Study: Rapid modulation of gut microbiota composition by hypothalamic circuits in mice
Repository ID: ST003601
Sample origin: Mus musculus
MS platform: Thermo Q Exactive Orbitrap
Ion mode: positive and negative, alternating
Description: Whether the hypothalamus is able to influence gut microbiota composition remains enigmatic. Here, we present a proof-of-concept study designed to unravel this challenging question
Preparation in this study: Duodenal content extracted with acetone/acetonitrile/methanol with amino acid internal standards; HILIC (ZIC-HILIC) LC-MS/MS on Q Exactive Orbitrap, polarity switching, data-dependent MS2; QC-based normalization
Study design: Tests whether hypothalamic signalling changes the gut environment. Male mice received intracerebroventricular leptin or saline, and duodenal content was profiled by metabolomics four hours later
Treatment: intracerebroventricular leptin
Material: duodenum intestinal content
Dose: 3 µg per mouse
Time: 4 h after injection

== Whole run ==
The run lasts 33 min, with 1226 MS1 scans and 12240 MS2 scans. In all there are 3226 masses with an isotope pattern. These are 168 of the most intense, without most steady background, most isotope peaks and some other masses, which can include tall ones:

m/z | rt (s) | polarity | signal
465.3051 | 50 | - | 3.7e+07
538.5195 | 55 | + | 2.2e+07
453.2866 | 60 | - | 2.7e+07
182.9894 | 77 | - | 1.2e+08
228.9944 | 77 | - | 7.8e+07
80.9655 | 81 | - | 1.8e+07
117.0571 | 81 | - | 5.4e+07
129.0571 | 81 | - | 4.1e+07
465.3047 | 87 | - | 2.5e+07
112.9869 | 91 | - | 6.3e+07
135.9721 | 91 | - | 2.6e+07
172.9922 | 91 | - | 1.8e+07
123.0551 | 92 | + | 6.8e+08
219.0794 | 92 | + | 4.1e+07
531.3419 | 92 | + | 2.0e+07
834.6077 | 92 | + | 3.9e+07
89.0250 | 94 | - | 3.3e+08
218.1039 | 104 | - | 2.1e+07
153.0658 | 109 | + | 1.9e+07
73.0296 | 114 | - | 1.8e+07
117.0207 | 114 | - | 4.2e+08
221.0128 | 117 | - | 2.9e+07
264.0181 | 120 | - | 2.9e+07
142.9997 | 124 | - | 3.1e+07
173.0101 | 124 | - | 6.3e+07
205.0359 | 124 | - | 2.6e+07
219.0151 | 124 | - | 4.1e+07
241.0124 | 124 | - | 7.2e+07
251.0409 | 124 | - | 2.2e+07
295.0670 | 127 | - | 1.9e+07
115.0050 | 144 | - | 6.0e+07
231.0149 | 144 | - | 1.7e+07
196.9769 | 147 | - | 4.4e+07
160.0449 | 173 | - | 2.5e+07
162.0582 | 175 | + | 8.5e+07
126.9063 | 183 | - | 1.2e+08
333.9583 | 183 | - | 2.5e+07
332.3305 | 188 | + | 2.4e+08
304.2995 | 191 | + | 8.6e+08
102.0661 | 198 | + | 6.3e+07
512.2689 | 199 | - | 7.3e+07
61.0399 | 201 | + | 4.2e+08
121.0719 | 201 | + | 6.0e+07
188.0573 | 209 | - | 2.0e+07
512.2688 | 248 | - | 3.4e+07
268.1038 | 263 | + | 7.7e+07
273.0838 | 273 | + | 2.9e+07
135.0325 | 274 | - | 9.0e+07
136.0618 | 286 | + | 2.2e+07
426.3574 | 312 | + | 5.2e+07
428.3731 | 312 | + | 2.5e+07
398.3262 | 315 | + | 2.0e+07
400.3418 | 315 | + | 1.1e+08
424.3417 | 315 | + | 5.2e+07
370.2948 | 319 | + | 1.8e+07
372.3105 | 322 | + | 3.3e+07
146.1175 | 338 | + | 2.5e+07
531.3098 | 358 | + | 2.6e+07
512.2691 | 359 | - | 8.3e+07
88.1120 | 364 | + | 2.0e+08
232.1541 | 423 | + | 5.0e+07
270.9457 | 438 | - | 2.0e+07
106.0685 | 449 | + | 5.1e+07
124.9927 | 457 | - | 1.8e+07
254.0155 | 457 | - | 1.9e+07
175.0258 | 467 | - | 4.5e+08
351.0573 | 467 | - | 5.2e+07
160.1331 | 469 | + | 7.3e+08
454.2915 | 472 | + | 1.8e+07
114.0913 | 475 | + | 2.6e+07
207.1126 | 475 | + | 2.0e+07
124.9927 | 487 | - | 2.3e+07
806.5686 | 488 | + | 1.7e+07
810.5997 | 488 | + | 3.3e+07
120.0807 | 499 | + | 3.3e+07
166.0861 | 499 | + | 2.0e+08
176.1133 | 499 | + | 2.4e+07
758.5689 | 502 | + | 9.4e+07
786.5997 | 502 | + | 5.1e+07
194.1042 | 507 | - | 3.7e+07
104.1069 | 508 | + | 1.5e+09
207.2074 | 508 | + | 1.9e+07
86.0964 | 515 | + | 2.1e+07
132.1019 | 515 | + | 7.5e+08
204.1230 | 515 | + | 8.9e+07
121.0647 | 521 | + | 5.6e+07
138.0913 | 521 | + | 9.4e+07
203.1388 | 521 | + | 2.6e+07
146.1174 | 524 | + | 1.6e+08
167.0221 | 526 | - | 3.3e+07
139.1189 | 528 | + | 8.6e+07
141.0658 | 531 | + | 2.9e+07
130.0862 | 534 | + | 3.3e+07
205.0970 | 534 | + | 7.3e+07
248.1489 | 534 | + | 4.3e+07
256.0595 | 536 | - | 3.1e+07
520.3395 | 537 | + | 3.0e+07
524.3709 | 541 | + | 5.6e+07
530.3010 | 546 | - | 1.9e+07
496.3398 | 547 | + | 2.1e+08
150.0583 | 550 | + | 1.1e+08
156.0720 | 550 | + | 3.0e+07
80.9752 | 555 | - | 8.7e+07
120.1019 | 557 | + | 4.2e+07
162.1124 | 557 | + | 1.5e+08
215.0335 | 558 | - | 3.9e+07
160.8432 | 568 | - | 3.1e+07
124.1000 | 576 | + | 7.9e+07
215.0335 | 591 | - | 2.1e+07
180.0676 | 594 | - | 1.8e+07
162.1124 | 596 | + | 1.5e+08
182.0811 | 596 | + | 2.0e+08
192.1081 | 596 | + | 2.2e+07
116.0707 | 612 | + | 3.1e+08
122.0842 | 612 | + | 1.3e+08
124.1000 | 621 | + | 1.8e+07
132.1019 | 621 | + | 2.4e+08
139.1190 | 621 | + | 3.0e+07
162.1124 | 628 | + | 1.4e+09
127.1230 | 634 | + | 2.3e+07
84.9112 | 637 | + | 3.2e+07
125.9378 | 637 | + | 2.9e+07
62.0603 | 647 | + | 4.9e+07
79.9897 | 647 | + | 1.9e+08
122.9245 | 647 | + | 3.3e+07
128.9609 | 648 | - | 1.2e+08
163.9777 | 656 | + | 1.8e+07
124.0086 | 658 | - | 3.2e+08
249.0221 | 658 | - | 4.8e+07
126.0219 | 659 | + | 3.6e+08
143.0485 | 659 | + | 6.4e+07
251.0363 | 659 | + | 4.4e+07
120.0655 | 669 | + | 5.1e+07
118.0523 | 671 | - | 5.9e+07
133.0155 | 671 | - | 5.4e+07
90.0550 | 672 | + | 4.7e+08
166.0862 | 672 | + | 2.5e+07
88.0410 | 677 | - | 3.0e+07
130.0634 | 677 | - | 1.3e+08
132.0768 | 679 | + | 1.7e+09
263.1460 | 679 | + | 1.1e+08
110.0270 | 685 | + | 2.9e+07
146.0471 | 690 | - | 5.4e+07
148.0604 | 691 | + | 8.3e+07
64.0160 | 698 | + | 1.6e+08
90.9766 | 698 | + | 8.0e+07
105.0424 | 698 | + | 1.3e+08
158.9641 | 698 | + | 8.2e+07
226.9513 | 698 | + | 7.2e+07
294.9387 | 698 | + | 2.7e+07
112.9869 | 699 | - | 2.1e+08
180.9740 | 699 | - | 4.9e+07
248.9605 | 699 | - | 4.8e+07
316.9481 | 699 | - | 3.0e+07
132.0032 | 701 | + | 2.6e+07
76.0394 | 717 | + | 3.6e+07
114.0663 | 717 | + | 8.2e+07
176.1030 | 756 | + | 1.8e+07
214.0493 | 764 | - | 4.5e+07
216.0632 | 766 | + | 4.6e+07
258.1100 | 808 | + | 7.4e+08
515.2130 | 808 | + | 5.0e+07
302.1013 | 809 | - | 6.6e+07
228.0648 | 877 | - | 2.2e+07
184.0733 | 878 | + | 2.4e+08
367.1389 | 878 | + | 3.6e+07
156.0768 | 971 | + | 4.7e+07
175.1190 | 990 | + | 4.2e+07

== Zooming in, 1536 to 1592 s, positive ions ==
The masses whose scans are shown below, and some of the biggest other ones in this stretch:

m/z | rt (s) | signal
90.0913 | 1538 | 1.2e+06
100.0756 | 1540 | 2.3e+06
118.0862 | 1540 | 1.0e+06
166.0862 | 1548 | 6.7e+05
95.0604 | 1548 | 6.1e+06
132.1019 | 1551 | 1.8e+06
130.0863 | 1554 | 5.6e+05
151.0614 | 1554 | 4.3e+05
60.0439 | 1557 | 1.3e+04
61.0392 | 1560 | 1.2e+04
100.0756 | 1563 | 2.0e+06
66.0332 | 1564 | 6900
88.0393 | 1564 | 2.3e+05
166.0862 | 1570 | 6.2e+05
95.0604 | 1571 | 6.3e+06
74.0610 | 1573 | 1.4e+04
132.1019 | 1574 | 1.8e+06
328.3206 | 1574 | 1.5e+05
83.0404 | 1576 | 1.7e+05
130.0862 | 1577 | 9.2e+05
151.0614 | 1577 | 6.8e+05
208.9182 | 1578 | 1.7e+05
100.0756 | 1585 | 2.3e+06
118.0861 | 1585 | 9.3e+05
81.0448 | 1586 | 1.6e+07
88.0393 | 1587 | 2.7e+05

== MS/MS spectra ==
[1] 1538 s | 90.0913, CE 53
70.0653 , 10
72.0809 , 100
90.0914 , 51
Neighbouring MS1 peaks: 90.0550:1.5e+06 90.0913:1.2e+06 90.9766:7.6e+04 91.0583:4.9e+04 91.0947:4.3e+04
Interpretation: Ion formula C4H12NO+; adduct and structure open. Likely class: Organonitrogen compounds. May be an in-source fragment.
Annotated peaks: 72.0809 C4H10N+ | 90.0914 C4H12NO+ precursor

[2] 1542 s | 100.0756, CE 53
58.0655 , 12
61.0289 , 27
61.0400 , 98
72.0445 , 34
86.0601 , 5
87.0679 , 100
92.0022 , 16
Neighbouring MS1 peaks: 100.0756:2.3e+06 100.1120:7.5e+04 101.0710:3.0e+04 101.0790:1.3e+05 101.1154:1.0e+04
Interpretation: Ion formula C5H10NO+; adduct and structure open.
Annotated peaks: 58.0655 C3H8N+ | 72.0445 C3H6NO+ | 86.0601 C4H8NO+

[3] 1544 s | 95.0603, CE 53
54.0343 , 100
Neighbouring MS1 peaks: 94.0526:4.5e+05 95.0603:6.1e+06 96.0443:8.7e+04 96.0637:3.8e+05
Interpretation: Ion formula C5H7N2+; adduct and structure open.
Annotated peaks: 54.0343 C3H4N+

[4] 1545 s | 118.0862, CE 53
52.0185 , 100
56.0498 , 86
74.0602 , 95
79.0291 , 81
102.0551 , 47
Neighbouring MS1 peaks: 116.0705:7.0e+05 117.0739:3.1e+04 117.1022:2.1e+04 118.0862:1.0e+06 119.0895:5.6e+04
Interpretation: Ion formula C5H12NO2+; adduct and structure open.
Annotated peaks: 52.0185 C3H2N+ | 56.0498 C3H6N+ | 74.0602 C3H8NO+ | 102.0551 C4H8NO2+

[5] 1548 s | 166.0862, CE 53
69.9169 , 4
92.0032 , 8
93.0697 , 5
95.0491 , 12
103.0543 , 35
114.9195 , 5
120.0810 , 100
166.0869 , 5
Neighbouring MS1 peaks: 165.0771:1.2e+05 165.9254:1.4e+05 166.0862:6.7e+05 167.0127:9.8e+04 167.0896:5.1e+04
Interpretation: C9H11NO2, seen as [M+H]+; assigned to Phenylalanine, NC(Cc1ccccc1)C(=O)O. Likely class: Carboxylic acids and derivatives.
Structure candidates for C9H11NO2 [M+H]+, most likely first: Phenylalanine, NC(Cc1ccccc1)C(=O)O 0.94 | something else 0.06
Annotated peaks: 93.0697 C7H9+ | 95.0491 C6H7O+ | 103.0543 C8H7+ | 120.0810 C8H10N+ phenylalanine immonium | 166.0869 C9H12NO2+ precursor

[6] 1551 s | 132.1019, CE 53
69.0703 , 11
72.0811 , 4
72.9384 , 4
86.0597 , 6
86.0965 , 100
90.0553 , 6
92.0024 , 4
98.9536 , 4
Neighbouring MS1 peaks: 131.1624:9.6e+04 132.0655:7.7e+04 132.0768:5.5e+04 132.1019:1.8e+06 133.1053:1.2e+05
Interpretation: Ion formula C6H14NO2+; adduct and structure open. Likely class: Carboxylic acids and derivatives.
Annotated peaks: 69.0703 C5H9+ | 72.0811 C4H10N+ | 86.0597 C4H8NO+ | 86.0965 C5H12N+ | 90.0553 C3H8NO2+

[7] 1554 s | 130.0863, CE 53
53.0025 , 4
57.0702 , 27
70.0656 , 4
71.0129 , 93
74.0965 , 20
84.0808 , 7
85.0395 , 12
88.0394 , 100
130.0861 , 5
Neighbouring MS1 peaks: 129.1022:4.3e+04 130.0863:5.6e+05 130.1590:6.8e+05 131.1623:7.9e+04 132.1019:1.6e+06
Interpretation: C6H12NO2+; most likely C6H11NO2 as [M+H]+. No structure assigned.
Structure candidates for C6H11NO2 [M+H]+, most likely first: CC(C)NC(=O)C=CO (in silico) 0.09 | 3-propoxyprop-2-enamide, CCCOC=CC(N)=O 0.03 | 3-hydroxy-N-propylprop-2-enamide, CCCNC(=O)C=CO 0.03 | something else 0.85
Annotated peaks: 53.0025 C3HO+ | 57.0702 C4H9+ | 70.0656 C4H8N+ | 71.0129 C3H3O2+ | 74.0965 C4H12N+ | 84.0808 C5H10N+ | 88.0394 C3H6NO2+ | 130.0861 C6H12NO2+ precursor

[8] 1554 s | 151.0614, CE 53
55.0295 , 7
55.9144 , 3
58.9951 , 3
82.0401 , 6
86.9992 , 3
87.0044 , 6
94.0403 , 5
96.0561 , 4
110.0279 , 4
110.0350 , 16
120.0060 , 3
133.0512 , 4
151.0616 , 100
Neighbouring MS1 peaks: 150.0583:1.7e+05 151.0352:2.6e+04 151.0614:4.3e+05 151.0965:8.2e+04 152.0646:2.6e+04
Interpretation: Ion formula C6H7N4O+; adduct and structure open. Likely class: Imidazopyrimidines.
Annotated peaks: 55.0295 C2H3N2+ | 82.0401 C3H4N3+ | 94.0403 C4H4N3+ | 96.0561 C4H6N3+ | 110.0350 C4H4N3O+ | 133.0512 C6H5N4+ | 151.0616 C6H7N4O+ precursor

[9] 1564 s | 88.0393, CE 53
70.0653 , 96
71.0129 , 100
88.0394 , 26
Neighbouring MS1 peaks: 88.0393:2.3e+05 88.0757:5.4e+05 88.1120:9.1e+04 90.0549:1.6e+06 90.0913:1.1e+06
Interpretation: Ion formula C3H6NO2+; adduct and structure open.
Annotated peaks: 71.0129 C3H3O2+ | 88.0394 C3H6NO2+ precursor

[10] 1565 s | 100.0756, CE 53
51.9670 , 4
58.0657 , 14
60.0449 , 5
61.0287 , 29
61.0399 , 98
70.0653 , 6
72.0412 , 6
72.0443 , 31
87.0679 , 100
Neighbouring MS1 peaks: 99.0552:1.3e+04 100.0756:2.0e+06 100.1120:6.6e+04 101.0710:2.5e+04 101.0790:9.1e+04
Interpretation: Ion formula C5H10NO+; adduct and structure open.
Annotated peaks: 58.0657 C3H8N+ | 60.0449 C2H6NO+ | 70.0653 C4H8N+ | 72.0443 C3H6NO+

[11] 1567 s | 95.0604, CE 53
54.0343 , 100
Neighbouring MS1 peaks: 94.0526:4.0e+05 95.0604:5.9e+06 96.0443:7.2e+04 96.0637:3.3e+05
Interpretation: Ion formula C5H7N2+; adduct and structure open.
Annotated peaks: 54.0343 C3H4N+

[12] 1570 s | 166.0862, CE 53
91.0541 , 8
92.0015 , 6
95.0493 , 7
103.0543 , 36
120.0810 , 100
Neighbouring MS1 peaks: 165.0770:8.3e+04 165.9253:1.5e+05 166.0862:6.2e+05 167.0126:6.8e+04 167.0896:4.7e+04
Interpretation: C9H11NO2, seen as [M+H]+; assigned to Phenylalanine, NC(Cc1ccccc1)C(=O)O. Likely class: Carboxylic acids and derivatives.
Structure candidates for C9H11NO2 [M+H]+, most likely first: Phenylalanine, NC(Cc1ccccc1)C(=O)O 0.95 | something else 0.05
Annotated peaks: 91.0541 C7H7+ benzyl/tropylium | 95.0493 C6H7O+ | 103.0543 C8H7+ | 120.0810 C8H10N+ phenylalanine immonium

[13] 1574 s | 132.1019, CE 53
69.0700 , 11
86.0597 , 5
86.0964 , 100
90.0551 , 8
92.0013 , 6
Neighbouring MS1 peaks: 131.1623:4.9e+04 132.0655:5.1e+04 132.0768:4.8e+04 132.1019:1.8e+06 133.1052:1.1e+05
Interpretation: Ion formula C6H14NO2+; adduct and structure open. Likely class: Carboxylic acids and derivatives.
Annotated peaks: 69.0700 C5H9+ | 86.0597 C4H8NO+ | 86.0964 C5H12N+ | 90.0551 C3H8NO2+

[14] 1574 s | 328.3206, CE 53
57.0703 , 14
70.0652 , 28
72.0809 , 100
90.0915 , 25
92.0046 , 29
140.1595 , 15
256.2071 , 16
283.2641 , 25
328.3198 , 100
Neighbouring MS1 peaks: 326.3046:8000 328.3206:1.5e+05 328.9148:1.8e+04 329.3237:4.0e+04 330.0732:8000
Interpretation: C20H42NO2+; most likely C20H41NO2 as [M+H]+. No structure assigned. Likely class: Fatty Acyls.
Structure candidates for C20H41NO2 [M+H]+, most likely first: 2-(dimethylamino)ethyl hexadecanoate, CCCCCCCCCCCCCCCC(=O)OCCN(C)C 0.16 | 1-(dimethylamino)ethyl hexadecanoate, CCCCCCCCCCCCCCCC(=O)OC(C)N(C)C 0.09 | something else 0.75
Annotated peaks: 57.0703 C4H9+ | 70.0652 C4H8N+ | 72.0809 C4H10N+ | 90.0915 C4H12NO+ | 283.2641 C18H35O2+ | 328.3198 C20H42NO2+ precursor

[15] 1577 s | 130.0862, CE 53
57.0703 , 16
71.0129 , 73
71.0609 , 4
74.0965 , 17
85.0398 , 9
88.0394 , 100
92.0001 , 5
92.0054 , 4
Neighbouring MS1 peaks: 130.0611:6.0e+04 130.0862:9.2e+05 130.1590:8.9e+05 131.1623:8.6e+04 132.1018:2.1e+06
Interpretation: C6H12NO2+; most likely C6H11NO2 as [M+H]+. No structure assigned.
Structure candidates for C6H11NO2 [M+H]+, most likely first: CC(C)NC(=O)C=CO (in silico) 0.09 | 3-propoxyprop-2-enamide, CCCOC=CC(N)=O 0.03 | 3-hydroxy-N-propylprop-2-enamide, CCCNC(=O)C=CO 0.03 | something else 0.85
Annotated peaks: 57.0703 C4H9+ | 71.0129 C3H3O2+ | 74.0965 C4H12N+ | 88.0394 C3H6NO2+

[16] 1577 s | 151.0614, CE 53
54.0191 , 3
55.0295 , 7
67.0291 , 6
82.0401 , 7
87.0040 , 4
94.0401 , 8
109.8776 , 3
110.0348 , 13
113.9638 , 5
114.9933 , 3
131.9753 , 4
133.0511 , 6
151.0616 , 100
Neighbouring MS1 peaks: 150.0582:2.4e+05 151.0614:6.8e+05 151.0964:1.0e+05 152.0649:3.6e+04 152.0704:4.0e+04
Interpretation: Ion formula C6H7N4O+; adduct and structure open. Likely class: Imidazopyrimidines.
Annotated peaks: 55.0295 C2H3N2+ | 67.0291 C3H3N2+ | 82.0401 C3H4N3+ | 94.0401 C4H4N3+ | 110.0348 C4H4N3O+ | 133.0511 C6H5N4+ | 151.0616 C6H7N4O+ precursor

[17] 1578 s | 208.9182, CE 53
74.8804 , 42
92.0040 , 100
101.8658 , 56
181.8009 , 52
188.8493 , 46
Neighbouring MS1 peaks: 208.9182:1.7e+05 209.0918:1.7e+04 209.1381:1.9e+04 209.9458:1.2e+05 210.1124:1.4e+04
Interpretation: Reads as inorganic or metal-containing ion.

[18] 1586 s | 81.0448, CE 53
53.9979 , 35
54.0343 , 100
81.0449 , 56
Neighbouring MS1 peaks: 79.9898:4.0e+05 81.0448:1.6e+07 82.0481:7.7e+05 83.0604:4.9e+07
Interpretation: C4H5N2+; most likely C4H4N2 as [M+H]+. No structure assigned.
Annotated peaks: 54.0343 C3H4N+ | 81.0449 C4H5N2+ precursor

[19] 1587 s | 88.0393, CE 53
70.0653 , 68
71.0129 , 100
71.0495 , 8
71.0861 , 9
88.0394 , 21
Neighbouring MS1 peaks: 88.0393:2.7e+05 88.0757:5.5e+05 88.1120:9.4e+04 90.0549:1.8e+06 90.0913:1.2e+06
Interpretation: Ion formula C3H6NO2+; adduct and structure open.
Annotated peaks: 71.0129 C3H3O2+ | 88.0394 C3H6NO2+ precursor

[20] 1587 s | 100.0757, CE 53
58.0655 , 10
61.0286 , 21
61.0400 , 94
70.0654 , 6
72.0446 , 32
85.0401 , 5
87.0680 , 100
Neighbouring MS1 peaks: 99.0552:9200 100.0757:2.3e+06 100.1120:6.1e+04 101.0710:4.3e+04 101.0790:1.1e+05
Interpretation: Ion formula C5H10NO+; adduct and structure open.
Annotated peaks: 58.0655 C3H8N+ | 70.0654 C4H8N+ | 72.0446 C3H6NO+

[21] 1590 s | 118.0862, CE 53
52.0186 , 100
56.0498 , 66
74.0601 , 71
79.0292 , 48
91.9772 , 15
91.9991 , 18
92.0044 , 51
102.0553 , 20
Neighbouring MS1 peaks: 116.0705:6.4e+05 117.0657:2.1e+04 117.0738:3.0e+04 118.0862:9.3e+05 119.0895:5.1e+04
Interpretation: Ion formula C5H12NO2+; adduct and structure open.
Annotated peaks: 52.0186 C3H2N+ | 56.0498 C3H6N+ | 74.0601 C3H8NO+ | 102.0553 C4H8NO2+

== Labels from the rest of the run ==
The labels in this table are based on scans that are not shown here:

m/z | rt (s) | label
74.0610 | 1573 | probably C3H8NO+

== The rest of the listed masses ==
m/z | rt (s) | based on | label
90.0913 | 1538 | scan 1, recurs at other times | C4H12NO+ (perhaps background, or a peak's tail)
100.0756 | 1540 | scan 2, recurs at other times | C5H10NO+ (perhaps background, or a peak's tail)
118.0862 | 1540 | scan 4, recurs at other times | C5H12NO2+ (perhaps background, or a peak's tail)
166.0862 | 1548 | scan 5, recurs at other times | Phenylalanine, C9H11NO2 [M+H]+ (perhaps background, or a peak's tail)
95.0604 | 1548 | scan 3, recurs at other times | C5H7N2+ (perhaps background, or a peak's tail)
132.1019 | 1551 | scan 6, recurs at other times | C6H14NO2+ (perhaps background, or a peak's tail)
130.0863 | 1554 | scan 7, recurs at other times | probably C6H11NO2 [M+H]+ (perhaps background, or a peak's tail)
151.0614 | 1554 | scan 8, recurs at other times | C6H7N4O+ (perhaps background, or a peak's tail)
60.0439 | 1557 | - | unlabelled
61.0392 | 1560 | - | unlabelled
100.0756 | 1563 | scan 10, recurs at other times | C5H10NO+ (perhaps background, or a peak's tail)
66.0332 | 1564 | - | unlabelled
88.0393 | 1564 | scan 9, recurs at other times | C3H6NO2+ (perhaps background, or a peak's tail)
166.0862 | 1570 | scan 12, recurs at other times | Phenylalanine, C9H11NO2 [M+H]+ (perhaps background, or a peak's tail)
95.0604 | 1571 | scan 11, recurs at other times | C5H7N2+ (perhaps background, or a peak's tail)
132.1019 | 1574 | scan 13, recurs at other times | C6H14NO2+ (perhaps background, or a peak's tail)
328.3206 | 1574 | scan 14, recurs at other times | probably C20H41NO2 [M+H]+ (perhaps background, or a peak's tail)
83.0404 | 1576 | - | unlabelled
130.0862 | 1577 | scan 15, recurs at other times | probably C6H11NO2 [M+H]+ (perhaps background, or a peak's tail)
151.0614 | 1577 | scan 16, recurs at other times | C6H7N4O+ (perhaps background, or a peak's tail)
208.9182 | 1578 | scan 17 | probably an inorganic or metal-containing ion
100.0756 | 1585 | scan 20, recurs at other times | C5H10NO+ (perhaps background, or a peak's tail)
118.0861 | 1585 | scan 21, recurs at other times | C5H12NO2+ (perhaps background, or a peak's tail)
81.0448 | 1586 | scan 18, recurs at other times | probably C4H4N2 [M+H]+ (perhaps background, or a peak's tail)
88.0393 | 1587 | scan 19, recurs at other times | C3H6NO2+ (perhaps background, or a peak's tail)